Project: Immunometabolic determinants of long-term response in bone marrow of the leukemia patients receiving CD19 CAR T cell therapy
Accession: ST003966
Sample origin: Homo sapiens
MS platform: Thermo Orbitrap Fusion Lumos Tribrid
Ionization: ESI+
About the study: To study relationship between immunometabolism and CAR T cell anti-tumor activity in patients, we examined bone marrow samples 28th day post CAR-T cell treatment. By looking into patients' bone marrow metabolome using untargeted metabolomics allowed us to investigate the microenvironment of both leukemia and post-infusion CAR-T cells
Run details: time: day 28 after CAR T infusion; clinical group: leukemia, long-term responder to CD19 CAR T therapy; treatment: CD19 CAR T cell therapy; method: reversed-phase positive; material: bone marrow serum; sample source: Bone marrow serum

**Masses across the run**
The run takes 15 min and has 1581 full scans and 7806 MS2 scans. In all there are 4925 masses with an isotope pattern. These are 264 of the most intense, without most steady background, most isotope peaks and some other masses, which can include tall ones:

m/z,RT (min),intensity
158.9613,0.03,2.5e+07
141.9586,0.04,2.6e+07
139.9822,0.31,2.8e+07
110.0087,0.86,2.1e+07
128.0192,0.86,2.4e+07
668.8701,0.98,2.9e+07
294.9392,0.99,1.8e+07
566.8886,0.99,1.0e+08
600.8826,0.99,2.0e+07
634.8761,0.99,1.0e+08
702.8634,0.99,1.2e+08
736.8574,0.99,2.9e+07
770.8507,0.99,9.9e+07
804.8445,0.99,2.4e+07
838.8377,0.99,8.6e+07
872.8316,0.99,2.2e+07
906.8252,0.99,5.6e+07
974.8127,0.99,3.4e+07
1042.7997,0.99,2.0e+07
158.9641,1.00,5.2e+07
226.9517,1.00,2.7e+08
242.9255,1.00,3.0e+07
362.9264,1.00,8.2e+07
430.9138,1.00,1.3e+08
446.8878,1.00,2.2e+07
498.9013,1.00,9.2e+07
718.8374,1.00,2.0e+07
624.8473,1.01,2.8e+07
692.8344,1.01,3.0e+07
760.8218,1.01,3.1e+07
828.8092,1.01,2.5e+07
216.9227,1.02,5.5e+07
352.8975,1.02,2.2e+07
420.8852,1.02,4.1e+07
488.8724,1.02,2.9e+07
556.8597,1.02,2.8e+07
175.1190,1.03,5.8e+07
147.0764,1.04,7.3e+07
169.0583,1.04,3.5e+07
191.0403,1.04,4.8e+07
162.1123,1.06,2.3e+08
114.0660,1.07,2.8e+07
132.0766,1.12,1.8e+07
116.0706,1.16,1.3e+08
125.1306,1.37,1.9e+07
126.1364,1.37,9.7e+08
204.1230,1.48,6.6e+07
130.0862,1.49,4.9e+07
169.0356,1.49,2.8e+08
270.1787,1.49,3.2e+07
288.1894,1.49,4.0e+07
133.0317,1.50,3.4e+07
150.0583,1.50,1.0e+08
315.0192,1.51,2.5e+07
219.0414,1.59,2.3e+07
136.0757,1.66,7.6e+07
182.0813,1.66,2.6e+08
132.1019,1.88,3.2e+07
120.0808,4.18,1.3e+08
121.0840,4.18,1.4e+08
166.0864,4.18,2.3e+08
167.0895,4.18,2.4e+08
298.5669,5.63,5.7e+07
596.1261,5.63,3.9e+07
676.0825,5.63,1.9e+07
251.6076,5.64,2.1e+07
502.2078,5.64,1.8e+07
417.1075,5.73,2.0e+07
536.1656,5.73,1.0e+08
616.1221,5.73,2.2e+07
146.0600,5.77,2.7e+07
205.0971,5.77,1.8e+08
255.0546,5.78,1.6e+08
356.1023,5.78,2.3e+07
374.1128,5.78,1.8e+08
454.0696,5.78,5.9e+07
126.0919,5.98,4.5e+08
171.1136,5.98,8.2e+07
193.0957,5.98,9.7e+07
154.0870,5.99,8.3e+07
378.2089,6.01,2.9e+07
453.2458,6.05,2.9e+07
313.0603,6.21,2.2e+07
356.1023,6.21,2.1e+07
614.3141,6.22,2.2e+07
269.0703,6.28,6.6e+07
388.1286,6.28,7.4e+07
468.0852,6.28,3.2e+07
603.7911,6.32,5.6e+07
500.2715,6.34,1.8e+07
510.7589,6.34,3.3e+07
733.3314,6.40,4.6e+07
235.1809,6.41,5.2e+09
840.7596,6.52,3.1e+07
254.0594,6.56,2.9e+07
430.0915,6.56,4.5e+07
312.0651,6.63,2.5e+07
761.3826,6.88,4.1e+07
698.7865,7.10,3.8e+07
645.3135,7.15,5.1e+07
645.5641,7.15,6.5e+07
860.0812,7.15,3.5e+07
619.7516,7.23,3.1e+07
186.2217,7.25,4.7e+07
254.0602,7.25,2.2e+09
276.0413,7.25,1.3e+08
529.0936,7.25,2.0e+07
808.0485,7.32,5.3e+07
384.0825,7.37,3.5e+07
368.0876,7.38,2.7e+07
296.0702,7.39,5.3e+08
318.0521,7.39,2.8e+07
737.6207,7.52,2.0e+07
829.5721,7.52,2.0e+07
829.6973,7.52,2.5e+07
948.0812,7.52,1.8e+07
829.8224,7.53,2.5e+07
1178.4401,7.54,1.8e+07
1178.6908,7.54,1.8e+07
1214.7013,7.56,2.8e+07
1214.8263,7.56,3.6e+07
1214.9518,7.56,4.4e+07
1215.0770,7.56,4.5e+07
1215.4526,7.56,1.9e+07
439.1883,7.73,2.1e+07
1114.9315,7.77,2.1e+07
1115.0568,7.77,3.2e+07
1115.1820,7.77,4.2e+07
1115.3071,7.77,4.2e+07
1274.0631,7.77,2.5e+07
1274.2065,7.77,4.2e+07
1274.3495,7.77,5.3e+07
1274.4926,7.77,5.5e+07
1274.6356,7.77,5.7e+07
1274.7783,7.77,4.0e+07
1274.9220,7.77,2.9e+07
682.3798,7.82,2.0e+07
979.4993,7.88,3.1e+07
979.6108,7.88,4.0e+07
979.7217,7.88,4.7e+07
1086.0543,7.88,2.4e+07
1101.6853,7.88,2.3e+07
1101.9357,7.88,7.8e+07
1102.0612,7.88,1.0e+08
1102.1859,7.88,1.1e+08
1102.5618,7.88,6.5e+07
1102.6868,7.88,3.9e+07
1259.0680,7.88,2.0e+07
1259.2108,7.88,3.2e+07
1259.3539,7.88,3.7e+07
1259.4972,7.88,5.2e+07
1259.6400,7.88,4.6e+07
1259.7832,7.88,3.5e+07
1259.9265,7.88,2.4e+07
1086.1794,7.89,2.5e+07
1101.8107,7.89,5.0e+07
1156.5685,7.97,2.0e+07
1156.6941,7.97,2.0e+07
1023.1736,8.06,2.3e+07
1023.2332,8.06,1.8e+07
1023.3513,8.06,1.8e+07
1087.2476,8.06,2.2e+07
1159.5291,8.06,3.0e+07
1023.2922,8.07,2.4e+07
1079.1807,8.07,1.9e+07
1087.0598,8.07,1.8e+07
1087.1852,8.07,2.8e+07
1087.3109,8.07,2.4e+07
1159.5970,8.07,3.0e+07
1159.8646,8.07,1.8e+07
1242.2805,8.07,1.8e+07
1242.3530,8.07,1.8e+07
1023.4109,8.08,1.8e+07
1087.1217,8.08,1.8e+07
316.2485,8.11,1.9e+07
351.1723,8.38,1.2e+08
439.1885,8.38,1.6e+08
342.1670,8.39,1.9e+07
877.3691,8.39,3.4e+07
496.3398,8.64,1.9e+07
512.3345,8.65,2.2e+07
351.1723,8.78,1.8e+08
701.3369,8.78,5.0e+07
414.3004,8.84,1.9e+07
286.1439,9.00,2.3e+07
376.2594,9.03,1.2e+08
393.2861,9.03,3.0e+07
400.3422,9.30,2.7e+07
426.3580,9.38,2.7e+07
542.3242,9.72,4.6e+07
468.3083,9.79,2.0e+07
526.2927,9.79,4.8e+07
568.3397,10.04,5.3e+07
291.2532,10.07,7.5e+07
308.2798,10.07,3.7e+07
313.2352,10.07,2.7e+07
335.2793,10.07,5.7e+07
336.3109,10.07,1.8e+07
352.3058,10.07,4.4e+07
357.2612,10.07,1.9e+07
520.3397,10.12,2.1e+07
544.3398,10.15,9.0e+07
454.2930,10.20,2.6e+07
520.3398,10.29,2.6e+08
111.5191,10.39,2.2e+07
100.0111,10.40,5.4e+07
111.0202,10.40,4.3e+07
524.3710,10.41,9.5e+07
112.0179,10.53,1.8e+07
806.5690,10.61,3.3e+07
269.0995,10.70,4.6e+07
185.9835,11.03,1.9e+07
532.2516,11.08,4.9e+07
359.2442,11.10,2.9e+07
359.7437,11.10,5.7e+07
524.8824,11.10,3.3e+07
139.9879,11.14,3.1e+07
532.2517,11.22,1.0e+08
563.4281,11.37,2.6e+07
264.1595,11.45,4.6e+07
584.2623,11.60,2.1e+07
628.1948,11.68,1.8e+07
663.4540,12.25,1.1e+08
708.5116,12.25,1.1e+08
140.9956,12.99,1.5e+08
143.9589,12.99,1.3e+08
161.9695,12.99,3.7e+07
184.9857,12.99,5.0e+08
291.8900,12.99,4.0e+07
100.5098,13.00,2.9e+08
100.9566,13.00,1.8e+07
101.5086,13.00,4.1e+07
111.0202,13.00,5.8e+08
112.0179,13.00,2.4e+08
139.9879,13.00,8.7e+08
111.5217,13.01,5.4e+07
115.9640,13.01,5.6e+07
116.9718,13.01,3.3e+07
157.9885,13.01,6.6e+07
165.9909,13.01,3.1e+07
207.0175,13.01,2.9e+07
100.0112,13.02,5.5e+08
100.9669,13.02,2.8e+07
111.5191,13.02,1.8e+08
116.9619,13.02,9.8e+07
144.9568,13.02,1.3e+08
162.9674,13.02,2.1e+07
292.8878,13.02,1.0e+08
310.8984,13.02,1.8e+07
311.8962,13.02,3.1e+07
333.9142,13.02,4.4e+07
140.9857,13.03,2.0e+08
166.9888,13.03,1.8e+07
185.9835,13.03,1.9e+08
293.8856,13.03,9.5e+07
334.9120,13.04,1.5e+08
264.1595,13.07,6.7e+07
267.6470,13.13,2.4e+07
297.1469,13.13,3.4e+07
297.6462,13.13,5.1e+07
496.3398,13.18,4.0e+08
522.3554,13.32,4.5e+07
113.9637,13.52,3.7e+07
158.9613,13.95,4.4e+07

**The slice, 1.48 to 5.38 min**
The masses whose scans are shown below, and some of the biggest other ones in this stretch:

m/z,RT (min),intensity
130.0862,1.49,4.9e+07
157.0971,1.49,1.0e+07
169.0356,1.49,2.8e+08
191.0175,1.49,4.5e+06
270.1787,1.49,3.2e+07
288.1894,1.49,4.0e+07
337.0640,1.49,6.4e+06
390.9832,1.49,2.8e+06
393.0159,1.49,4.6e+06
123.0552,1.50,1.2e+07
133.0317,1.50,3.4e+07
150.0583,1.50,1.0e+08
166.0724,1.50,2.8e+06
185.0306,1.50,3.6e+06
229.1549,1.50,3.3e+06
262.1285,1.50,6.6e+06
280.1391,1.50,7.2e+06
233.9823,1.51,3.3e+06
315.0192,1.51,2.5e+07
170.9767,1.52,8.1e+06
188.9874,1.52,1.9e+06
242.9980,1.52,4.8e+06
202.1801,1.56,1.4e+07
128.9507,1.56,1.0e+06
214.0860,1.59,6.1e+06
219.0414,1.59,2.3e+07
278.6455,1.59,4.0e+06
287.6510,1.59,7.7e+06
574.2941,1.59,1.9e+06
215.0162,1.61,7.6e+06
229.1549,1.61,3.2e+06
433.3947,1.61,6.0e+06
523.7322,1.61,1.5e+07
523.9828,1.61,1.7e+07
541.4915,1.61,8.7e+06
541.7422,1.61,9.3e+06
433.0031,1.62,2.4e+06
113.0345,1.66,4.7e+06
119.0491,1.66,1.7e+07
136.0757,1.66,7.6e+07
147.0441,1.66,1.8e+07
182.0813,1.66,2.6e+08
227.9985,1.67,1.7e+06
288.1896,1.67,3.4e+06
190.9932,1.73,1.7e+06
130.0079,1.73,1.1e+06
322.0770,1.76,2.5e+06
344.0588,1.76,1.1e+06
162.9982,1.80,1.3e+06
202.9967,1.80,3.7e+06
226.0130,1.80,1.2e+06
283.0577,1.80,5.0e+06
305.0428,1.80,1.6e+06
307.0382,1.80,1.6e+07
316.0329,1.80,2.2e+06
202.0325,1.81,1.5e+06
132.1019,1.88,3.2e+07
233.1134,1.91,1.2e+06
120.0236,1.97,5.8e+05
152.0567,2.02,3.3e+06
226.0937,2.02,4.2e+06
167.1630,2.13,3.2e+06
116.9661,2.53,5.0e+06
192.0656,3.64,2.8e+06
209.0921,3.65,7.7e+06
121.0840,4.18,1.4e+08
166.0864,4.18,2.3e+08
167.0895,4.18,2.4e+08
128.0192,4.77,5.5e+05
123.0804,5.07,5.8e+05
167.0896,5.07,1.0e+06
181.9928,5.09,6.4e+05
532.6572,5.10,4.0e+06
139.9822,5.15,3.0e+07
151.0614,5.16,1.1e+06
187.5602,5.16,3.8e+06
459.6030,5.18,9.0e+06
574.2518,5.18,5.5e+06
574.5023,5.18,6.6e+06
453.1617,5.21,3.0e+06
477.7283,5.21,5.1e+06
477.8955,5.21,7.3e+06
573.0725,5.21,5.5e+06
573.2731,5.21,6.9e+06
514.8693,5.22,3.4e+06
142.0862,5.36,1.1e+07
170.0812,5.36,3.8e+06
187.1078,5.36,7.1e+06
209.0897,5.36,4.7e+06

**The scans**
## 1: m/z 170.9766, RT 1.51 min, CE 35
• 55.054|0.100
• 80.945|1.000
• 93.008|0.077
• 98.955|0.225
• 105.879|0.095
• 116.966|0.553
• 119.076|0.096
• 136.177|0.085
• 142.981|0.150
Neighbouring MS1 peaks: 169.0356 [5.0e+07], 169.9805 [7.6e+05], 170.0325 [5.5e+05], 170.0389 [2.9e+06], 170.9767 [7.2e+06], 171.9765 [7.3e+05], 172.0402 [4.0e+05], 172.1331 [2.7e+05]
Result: Likely inorganic or metal-containing ion. (p = 0.80)

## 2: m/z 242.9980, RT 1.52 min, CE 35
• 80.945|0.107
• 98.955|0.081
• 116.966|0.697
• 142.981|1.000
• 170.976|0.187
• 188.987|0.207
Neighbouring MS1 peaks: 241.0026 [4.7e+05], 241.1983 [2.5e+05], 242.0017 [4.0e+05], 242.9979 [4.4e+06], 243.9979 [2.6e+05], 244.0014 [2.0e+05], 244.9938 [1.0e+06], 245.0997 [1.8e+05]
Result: Likely inorganic or metal-containing ion. (p = 0.80)

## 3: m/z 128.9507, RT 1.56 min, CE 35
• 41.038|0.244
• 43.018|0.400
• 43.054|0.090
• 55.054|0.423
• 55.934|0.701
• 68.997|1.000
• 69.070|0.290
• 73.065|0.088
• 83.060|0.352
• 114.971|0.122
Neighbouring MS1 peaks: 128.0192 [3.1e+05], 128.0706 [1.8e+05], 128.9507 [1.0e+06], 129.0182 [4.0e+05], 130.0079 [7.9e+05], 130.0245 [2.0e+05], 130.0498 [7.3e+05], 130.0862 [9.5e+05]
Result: Best ion formula, uncertain: C2H3Cl2O2+. The call may need more than this one scan. Much of the strong signal is not assigned to this ion.

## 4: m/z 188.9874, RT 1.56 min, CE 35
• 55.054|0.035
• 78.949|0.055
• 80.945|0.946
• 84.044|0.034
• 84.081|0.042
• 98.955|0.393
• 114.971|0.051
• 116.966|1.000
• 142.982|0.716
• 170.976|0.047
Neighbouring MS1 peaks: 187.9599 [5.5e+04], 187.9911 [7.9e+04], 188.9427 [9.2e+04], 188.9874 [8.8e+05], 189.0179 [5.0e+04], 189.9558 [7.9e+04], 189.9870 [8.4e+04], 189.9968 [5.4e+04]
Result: Likely inorganic or metal-containing ion. (p = 0.80)

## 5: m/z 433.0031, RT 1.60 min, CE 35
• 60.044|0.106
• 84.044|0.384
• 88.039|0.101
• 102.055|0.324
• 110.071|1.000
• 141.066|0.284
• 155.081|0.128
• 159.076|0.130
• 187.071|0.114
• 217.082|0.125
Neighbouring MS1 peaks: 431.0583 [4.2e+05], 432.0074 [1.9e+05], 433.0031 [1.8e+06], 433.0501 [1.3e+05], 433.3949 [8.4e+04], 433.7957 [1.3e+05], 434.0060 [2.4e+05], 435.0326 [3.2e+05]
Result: No confident match or formula.

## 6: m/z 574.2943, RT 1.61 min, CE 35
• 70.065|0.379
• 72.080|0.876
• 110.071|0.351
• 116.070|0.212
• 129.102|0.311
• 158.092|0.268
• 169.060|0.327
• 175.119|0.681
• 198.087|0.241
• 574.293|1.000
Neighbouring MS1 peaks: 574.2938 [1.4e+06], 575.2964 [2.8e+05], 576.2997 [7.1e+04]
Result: Ion C22H40N9O9+, likely [M+H]+ of C22H39N9O9; structure open. (p = 0.96). Class: Polypeptides.
Peaks: m/z 70.065 C4H8N+; m/z 72.080 C4H10N+; m/z 110.071 C5H8N3+; m/z 116.070 C5H10NO2+; m/z 129.102 C6H13N2O+; m/z 158.092 C6H12N3O2+; m/z 169.060 C7H9N2O3+; m/z 175.119 C6H15N4O2+; m/z 198.087 C8H12N3O3+; m/z 574.293 precursor

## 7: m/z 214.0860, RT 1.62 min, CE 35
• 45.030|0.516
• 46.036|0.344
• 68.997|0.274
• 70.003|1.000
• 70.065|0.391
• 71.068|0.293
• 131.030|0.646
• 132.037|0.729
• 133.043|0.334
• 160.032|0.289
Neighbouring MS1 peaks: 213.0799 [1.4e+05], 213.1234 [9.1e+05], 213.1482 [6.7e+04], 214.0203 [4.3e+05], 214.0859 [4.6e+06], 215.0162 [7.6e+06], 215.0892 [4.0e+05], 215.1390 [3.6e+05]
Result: No annotation.

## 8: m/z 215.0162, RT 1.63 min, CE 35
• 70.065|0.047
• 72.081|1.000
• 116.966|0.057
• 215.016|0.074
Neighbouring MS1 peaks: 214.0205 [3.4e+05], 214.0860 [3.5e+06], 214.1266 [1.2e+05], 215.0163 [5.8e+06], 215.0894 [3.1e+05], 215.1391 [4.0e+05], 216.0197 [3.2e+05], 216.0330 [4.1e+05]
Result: Composition C6H8NaO7+; not identified further. This ion alone may not settle the call. Much of the strong signal is not assigned to this ion.

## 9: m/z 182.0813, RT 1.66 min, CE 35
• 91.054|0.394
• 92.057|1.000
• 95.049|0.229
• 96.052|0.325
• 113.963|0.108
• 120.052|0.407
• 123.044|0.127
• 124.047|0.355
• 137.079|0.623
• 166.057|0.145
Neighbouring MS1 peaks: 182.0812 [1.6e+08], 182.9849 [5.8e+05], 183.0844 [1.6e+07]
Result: Composition C9H12NO3+; not identified further. Much of the strong signal is not assigned to this ion.

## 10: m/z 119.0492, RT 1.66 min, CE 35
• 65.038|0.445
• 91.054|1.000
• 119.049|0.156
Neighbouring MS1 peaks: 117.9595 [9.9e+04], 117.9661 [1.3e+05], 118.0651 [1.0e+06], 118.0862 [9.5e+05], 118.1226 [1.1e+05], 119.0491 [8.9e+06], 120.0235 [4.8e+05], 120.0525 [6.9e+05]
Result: Composition C8H7O+; not identified further. (p = 1.00).
Peaks: m/z 65.038 C5H5+ (loss of C3H2O); m/z 91.054 C7H7+ (loss of CO); m/z 119.049 precursor

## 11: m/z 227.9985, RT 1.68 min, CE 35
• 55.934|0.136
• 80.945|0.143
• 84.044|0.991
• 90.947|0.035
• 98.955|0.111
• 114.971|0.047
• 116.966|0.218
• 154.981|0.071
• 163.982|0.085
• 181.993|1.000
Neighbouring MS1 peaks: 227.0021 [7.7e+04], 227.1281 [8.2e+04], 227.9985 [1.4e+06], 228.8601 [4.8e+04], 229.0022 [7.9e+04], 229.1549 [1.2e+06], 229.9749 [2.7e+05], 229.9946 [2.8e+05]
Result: Neutral losses: CH2O2 to 181.993, C5H7NO3 to 98.955.

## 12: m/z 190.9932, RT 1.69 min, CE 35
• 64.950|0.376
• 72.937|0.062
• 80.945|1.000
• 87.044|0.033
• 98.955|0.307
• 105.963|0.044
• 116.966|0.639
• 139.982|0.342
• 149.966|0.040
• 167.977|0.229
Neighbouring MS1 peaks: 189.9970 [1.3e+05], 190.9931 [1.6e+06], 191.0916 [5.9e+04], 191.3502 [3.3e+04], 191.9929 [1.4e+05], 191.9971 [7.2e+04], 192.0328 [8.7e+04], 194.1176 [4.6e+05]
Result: Likely inorganic or metal-containing ion. (p = 0.80)

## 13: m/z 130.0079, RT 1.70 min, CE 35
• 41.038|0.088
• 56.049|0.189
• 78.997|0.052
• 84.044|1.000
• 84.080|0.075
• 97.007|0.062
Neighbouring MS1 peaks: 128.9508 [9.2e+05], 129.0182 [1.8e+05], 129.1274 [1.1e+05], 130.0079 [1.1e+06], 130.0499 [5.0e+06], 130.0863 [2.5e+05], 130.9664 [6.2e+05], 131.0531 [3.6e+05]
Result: Unassigned. The spectrum may be mixed.

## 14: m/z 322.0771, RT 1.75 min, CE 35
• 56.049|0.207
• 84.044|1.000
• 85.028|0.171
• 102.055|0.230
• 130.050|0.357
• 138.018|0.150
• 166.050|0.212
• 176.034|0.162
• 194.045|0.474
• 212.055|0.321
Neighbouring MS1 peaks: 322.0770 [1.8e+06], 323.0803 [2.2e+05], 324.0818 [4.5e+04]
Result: Ion C11H16NO10+, likely [M+H]+ of C11H15NO10; structure open. (p = 0.98). Class: Carboxylic acids and derivatives.
Peaks: m/z 56.049 C3H6N+; m/z 84.044 C4H6NO+; m/z 85.028 C4H5O2+; m/z 102.055 C4H8NO2+; m/z 130.050 C5H8NO3+; m/z 138.018 C6H4NO3+; m/z 166.050 C8H8NO3+; m/z 176.034 C9H6NO3+; m/z 194.045 C9H8NO4+; m/z 212.055 C9H10NO5+

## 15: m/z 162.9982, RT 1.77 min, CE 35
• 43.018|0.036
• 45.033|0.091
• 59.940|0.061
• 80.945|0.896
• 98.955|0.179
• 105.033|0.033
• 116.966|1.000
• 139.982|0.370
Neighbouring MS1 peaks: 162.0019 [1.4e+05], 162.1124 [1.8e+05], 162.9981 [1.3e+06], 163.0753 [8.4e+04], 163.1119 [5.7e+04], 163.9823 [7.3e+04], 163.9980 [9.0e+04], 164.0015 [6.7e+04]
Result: Likely inorganic or metal-containing ion. (p = 0.80)

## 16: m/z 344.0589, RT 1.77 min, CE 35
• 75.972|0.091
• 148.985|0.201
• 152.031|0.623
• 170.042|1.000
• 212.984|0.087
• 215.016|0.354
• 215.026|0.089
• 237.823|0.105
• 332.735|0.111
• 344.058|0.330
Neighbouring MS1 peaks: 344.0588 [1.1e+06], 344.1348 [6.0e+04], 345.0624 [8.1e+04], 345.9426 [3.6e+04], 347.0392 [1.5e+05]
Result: Appears at about the same time as scan 14, and together they fit one molecule, C11H15NO10, as [M+H]+ there and [M+Na]+ here. That would make the ion C11H15NNaO10+.
Peaks: m/z 152.031 C5H7NNaO3+; m/z 170.042 C5H9NNaO4+; m/z 215.016 C6H8NaO7+; m/z 344.058 precursor
Structure candidates for C11H15NO10 [M+Na]+, most likely first: O=C(O)CCC(NC(=O)CC(O)(CC(=O)O)C(=O)O)C(=O)O (16%); O=C(O)CCC(NC(=O)C(O)(CC(=O)O)CC(=O)O)C(=O)O (5%); NC(CCC(=O)OC(CC(=O)O)(CC(=O)O)C(=O)O)C(=O)O (5%); NC(CCC(=O)O)C(=O)OC(CC(=O)O)(CC(=O)O)C(=O)O (4%); not listed (70%)

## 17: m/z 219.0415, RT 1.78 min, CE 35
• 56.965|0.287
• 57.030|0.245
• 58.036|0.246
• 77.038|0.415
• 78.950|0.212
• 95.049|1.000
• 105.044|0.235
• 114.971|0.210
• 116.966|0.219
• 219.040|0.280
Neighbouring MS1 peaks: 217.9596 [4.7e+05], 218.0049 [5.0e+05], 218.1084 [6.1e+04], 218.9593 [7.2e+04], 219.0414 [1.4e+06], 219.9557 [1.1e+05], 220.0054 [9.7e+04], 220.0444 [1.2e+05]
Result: Tentative formulas, best first: C8H12O5P+, score 0.08.

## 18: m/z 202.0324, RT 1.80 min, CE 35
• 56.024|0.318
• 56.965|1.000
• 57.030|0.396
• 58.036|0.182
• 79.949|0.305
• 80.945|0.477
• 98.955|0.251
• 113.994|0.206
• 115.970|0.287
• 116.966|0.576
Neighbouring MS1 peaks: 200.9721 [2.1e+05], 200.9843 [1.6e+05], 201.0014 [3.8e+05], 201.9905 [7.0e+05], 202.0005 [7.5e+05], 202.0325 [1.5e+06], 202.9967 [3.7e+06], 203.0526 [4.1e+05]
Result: Unassigned. The spectrum may be mixed.

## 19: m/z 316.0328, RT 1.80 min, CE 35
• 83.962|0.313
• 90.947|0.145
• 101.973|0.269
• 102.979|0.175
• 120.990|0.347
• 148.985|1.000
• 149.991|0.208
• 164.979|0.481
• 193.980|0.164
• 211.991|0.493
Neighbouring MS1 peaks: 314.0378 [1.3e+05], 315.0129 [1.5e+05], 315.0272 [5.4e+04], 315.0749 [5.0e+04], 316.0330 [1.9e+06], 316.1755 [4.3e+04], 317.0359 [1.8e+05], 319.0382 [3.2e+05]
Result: Likely inorganic or metal-containing ion. (p = 0.80)

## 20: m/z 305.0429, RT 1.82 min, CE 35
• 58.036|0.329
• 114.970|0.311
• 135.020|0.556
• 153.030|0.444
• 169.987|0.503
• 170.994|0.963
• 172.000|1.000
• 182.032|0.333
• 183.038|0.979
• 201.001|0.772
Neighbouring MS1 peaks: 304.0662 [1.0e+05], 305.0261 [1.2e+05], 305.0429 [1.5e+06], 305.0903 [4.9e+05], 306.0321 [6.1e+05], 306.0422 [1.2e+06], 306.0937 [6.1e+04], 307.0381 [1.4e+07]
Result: Unassigned.

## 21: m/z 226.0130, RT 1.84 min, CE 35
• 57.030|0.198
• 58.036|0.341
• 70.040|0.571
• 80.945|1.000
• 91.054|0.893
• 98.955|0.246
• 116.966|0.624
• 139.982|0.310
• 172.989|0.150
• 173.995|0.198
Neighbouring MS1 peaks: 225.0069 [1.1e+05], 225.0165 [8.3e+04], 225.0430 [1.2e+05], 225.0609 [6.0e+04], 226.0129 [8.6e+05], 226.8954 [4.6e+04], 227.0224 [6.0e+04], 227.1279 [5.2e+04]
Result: No annotation.

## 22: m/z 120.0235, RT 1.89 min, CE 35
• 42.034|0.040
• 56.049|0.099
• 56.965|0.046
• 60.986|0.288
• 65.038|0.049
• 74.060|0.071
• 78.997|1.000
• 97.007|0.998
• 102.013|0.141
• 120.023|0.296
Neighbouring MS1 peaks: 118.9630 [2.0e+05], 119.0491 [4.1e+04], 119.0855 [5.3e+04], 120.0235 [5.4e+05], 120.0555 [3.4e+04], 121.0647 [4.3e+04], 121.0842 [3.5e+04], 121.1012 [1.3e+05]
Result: Neutral losses: H2O to 102.013.

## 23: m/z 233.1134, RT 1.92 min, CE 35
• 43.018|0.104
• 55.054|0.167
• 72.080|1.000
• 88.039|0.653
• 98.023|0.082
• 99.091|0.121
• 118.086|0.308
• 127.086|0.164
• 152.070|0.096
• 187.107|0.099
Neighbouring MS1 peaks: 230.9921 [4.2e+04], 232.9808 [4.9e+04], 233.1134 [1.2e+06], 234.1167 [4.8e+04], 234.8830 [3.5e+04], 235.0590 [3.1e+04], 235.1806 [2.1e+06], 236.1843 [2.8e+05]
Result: Ion C9H17N2O5+, likely [M+H]+ of C9H16N2O5; structure open. (p = 0.99). Class: Carboxylic acids and derivatives.
Peaks: m/z 43.018 C2H3O+; m/z 55.054 C4H7+; m/z 72.080 C4H10N+; m/z 88.039 C3H6NO2+; m/z 98.023 C4H4NO2+; m/z 99.091 C5H11N2+; m/z 118.086 C5H12NO2+; m/z 127.086 C6H11N2O+; m/z 152.070 C8H10NO2+; m/z 187.107 C8H15N2O3+ (loss of CH2O2)
Structure candidates for C9H16N2O5 [M+H]+, most likely first: Aspartyl-Valine, CC(C)C(NC(=O)C(N)CC(=O)O)C(=O)O (14%); not listed (86%)

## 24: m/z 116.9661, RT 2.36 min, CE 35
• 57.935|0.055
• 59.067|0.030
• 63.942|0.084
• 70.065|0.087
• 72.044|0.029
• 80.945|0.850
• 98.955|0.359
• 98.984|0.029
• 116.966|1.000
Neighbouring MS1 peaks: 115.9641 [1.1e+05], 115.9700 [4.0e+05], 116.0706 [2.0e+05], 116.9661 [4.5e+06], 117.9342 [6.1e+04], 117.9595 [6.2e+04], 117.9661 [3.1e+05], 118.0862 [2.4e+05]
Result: Likely inorganic or metal-containing ion. (p = 0.80)

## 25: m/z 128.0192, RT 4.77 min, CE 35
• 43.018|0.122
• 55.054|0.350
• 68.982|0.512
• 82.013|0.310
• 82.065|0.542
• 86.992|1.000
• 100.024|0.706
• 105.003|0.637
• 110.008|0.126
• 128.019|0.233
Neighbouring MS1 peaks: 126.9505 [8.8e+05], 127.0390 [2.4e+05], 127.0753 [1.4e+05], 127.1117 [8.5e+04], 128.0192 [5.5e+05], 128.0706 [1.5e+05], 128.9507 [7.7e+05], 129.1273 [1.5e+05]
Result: Neutral losses: H2O to 110.008, CO to 100.024, CH2O2 to 82.013.

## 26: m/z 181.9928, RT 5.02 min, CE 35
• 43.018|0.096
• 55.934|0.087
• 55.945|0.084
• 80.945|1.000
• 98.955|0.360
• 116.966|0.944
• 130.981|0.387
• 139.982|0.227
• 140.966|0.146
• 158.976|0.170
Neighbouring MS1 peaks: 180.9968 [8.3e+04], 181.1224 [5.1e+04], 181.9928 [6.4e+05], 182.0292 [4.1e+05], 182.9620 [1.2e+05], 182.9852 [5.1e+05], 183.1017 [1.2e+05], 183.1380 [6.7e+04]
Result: Likely inorganic or metal-containing ion. (p = 0.80)

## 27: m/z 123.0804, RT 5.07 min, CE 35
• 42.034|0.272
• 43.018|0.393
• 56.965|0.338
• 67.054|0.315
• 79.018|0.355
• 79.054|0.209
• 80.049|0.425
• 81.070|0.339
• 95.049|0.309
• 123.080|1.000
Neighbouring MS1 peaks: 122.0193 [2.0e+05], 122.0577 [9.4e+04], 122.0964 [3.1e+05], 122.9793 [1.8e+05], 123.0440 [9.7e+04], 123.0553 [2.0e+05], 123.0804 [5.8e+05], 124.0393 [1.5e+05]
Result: Ion C8H11O+, likely [M+H]+ of C8H10O; structure open. (p = 0.89) The spectrum may be mixed.
Peaks: m/z 43.018 C2H3O+ (loss of C6H8); m/z 67.054 C5H7+ (loss of C3H4O); m/z 79.018 C5H3O+ (loss of C3H8); m/z 79.054 C6H7+ (loss of C2H4O); m/z 81.070 C6H9+ (loss of C2H2O); m/z 95.049 C6H7O+ (loss of C2H4); m/z 123.080 precursor
Structure candidates for C8H10O [M+H]+, most likely first: 2,6-Xylenol, Cc1cccc(C)c1O (6%); 3,4-Xylenol, Cc1ccc(O)cc1C (4%); 2,4-dimethylphenol, Cc1ccc(O)c(C)c1 (3%); 2,3-dimethylphenol, Cc1cccc(O)c1C (3%); 2-Methylbenzyl alcohol, Cc1ccccc1CO (3%); not listed (81%)

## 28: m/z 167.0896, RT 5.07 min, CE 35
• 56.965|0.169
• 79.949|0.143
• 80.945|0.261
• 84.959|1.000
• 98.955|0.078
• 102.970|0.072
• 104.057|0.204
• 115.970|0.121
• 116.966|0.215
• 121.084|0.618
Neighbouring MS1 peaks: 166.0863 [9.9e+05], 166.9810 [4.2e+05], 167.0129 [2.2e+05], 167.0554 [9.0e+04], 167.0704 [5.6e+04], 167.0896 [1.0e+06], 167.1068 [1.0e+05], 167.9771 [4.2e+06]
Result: Composition C9H12NO2+; not identified further. The selected precursor is its M+1 isotope peak.

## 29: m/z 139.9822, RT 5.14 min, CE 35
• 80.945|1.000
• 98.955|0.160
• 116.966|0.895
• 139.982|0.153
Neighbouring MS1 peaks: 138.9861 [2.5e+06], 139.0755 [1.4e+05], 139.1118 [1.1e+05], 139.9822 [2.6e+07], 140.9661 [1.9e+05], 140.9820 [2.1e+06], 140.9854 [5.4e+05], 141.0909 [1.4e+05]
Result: Likely inorganic or metal-containing ion. (p = 0.80)

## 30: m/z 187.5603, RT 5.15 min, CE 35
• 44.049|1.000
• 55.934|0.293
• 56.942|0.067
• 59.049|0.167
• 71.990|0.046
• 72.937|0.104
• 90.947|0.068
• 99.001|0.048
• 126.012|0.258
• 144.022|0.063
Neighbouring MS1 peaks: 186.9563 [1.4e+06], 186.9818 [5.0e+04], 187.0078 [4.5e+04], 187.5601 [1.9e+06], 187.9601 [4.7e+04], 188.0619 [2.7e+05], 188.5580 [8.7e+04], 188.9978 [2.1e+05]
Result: Not annotated. The spectrum may be mixed.

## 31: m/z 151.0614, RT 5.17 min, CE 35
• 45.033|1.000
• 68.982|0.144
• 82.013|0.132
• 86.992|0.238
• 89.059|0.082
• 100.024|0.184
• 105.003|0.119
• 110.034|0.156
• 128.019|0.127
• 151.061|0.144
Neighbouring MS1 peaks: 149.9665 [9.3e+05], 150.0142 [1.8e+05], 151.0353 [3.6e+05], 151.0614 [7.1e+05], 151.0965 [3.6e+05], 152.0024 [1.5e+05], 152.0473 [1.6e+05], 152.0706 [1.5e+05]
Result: Tentatively 1-Methylhypoxanthine, Cn1cnc2nc[nH]c2c1=O (C6H6N4O, [M+H]+). (p = 0.66) Class: Imidazopyrimidines. The spectrum may be mixed.
Peaks: m/z 45.033 C2H5O+; m/z 110.034 C4H4N3O+ (loss of C2H3N); m/z 151.061 precursor
Structure candidates for C6H6N4O [M+H]+, most likely first: 1-Methylhypoxanthine, Cn1cnc2nc[nH]c2c1=O (66%); 6-methoxy-9H-purine, COc1ncnc2[nH]cnc12 (4%); not listed (30%)

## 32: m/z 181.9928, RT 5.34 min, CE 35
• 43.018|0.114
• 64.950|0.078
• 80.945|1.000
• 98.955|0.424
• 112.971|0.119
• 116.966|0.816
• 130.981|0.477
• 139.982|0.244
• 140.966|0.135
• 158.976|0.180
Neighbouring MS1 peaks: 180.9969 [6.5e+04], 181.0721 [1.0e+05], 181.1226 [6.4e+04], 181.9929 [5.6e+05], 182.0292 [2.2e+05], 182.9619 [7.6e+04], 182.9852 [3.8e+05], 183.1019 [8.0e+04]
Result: Likely inorganic or metal-containing ion. (p = 0.80)

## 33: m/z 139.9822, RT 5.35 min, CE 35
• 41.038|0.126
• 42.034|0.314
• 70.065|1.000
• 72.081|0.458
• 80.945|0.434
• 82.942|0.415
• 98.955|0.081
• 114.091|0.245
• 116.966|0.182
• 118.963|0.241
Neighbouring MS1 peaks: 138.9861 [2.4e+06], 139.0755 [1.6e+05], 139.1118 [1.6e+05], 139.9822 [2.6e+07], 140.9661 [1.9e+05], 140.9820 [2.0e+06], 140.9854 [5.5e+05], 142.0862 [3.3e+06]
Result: Likely inorganic or metal-containing ion. A better scan would help confirm this. (p = 0.78)

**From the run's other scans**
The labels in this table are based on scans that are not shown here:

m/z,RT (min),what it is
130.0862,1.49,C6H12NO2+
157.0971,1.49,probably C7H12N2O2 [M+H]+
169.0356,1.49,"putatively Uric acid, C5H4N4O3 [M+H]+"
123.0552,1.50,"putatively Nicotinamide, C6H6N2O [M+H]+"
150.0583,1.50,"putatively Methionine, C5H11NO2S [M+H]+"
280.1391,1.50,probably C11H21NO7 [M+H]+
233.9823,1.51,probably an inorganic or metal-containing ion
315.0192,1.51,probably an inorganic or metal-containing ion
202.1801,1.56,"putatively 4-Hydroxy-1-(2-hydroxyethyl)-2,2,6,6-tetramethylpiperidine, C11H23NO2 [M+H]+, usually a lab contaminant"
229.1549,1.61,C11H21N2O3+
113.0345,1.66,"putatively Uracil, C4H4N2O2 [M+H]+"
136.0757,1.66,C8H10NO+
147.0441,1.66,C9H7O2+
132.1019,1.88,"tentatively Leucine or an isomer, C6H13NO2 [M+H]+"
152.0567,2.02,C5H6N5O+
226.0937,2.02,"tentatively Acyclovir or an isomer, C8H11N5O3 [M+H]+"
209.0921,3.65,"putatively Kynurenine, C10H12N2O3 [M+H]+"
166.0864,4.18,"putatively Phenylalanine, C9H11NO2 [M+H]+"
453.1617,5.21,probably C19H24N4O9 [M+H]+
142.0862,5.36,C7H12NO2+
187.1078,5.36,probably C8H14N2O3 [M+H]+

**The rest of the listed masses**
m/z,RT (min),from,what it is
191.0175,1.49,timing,probably [M+Na]+ of the molecule that gives 169.0356 (putatively Uric acid)
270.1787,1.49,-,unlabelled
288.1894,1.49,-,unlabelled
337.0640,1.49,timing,probably [2M+H]+ of the molecule that gives 169.0356 (putatively Uric acid)
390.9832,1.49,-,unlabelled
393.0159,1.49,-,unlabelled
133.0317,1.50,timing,probably [M+H-NH3]+ of the molecule that gives 150.0583 (putatively Methionine)
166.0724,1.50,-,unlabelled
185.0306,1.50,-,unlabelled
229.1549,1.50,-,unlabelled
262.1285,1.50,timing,probably [M+H-H2O]+ of the molecule that gives 280.1391 (C11H21NO7)
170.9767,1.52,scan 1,probably an inorganic or metal-containing ion
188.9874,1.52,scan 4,probably an inorganic or metal-containing ion
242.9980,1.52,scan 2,probably an inorganic or metal-containing ion
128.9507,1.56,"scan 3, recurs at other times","tentatively C2H3Cl2O2+ (the spectrum may be mixed) (perhaps background, or a peak's tail)"
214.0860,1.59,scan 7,unlabelled
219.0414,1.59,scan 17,unlabelled
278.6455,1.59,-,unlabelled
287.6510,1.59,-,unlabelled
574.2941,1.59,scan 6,probably C22H39N9O9 [M+H]+
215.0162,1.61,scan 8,probably C6H8NaO7+ (the spectrum may be mixed)
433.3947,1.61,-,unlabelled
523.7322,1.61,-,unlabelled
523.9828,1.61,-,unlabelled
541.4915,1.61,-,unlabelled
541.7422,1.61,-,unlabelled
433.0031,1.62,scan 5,unlabelled
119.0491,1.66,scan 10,C8H7O+
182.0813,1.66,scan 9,probably C9H12NO3+ (the spectrum may be mixed)
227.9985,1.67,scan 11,unlabelled
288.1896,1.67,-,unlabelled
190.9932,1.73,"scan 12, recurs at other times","probably an inorganic or metal-containing ion (perhaps background, or a peak's tail)"
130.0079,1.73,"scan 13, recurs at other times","unlabelled (perhaps background, or a peak's tail)"
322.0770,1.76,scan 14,probably C11H15NO10 [M+H]+
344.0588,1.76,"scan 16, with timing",probably [M+Na]+ of the molecule that gives 322.0770 (C11H15NO10)
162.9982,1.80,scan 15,probably an inorganic or metal-containing ion
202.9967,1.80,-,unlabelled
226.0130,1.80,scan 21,unlabelled
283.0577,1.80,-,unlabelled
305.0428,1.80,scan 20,unlabelled
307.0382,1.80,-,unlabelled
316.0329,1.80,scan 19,probably an inorganic or metal-containing ion
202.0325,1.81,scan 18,unlabelled
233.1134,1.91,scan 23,probably C9H16N2O5 [M+H]+
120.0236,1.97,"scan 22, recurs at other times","unlabelled (perhaps background, or a peak's tail)"
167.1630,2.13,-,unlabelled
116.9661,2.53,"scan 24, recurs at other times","probably an inorganic or metal-containing ion (perhaps background, or a peak's tail)"
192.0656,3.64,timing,probably [M+H-NH3]+ of the molecule that gives 209.0921 (putatively Kynurenine)
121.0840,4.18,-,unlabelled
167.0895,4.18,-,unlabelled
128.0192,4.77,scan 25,unlabelled
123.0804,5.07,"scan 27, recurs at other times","probably C8H10O [M+H]+ (the spectrum may be mixed) (perhaps background, or a peak's tail)"
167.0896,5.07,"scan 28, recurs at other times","perhaps an isotope peak of C9H12NO2+ (perhaps background, or a peak's tail)"
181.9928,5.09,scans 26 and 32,probably an inorganic or metal-containing ion
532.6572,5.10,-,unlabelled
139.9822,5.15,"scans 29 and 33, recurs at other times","probably an inorganic or metal-containing ion (perhaps background, or a peak's tail)"
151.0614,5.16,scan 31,"tentatively 1-Methylhypoxanthine, C6H6N4O [M+H]+ (the spectrum may be mixed)"
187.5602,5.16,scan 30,unlabelled
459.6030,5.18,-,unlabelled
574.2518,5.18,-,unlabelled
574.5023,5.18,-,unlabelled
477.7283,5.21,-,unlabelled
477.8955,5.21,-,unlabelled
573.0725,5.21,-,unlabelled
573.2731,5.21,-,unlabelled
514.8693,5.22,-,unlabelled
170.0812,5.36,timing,probably [M+H-NH3]+ of the molecule that gives 187.1078 (C8H14N2O3)
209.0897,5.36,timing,probably [M+Na]+ of the molecule that gives 187.1078 (C8H14N2O3)

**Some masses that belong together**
- At 1.49 min, 3 masses probably come from one molecule, putatively Uric acid (C5H4N4O3): 169.0356 [M+H]+, 191.0175 [M+Na]+ and 337.0640 [2M+H]+.
- At 1.50 min, 2 masses probably come from one molecule, putatively Methionine (C5H11NO2S): 150.0583 [M+H]+ and 133.0317 [M+H-NH3]+.
- At 1.50 min, 2 masses probably come from one molecule, C11H21NO7: 280.1391 [M+H]+ and 262.1285 [M+H-H2O]+.
- At 1.76 min, 2 masses probably come from one molecule, C11H15NO10: 322.0770 [M+H]+ and 344.0588 [M+Na]+.
- At 3.65 min, 2 masses probably come from one molecule, putatively Kynurenine (C10H12N2O3): 209.0921 [M+H]+ and 192.0656 [M+H-NH3]+.
- At 5.36 min, 3 masses probably come from one molecule, C8H14N2O3: 187.1078 [M+H]+, 209.0897 [M+Na]+ and 170.0812 [M+H-NH3]+.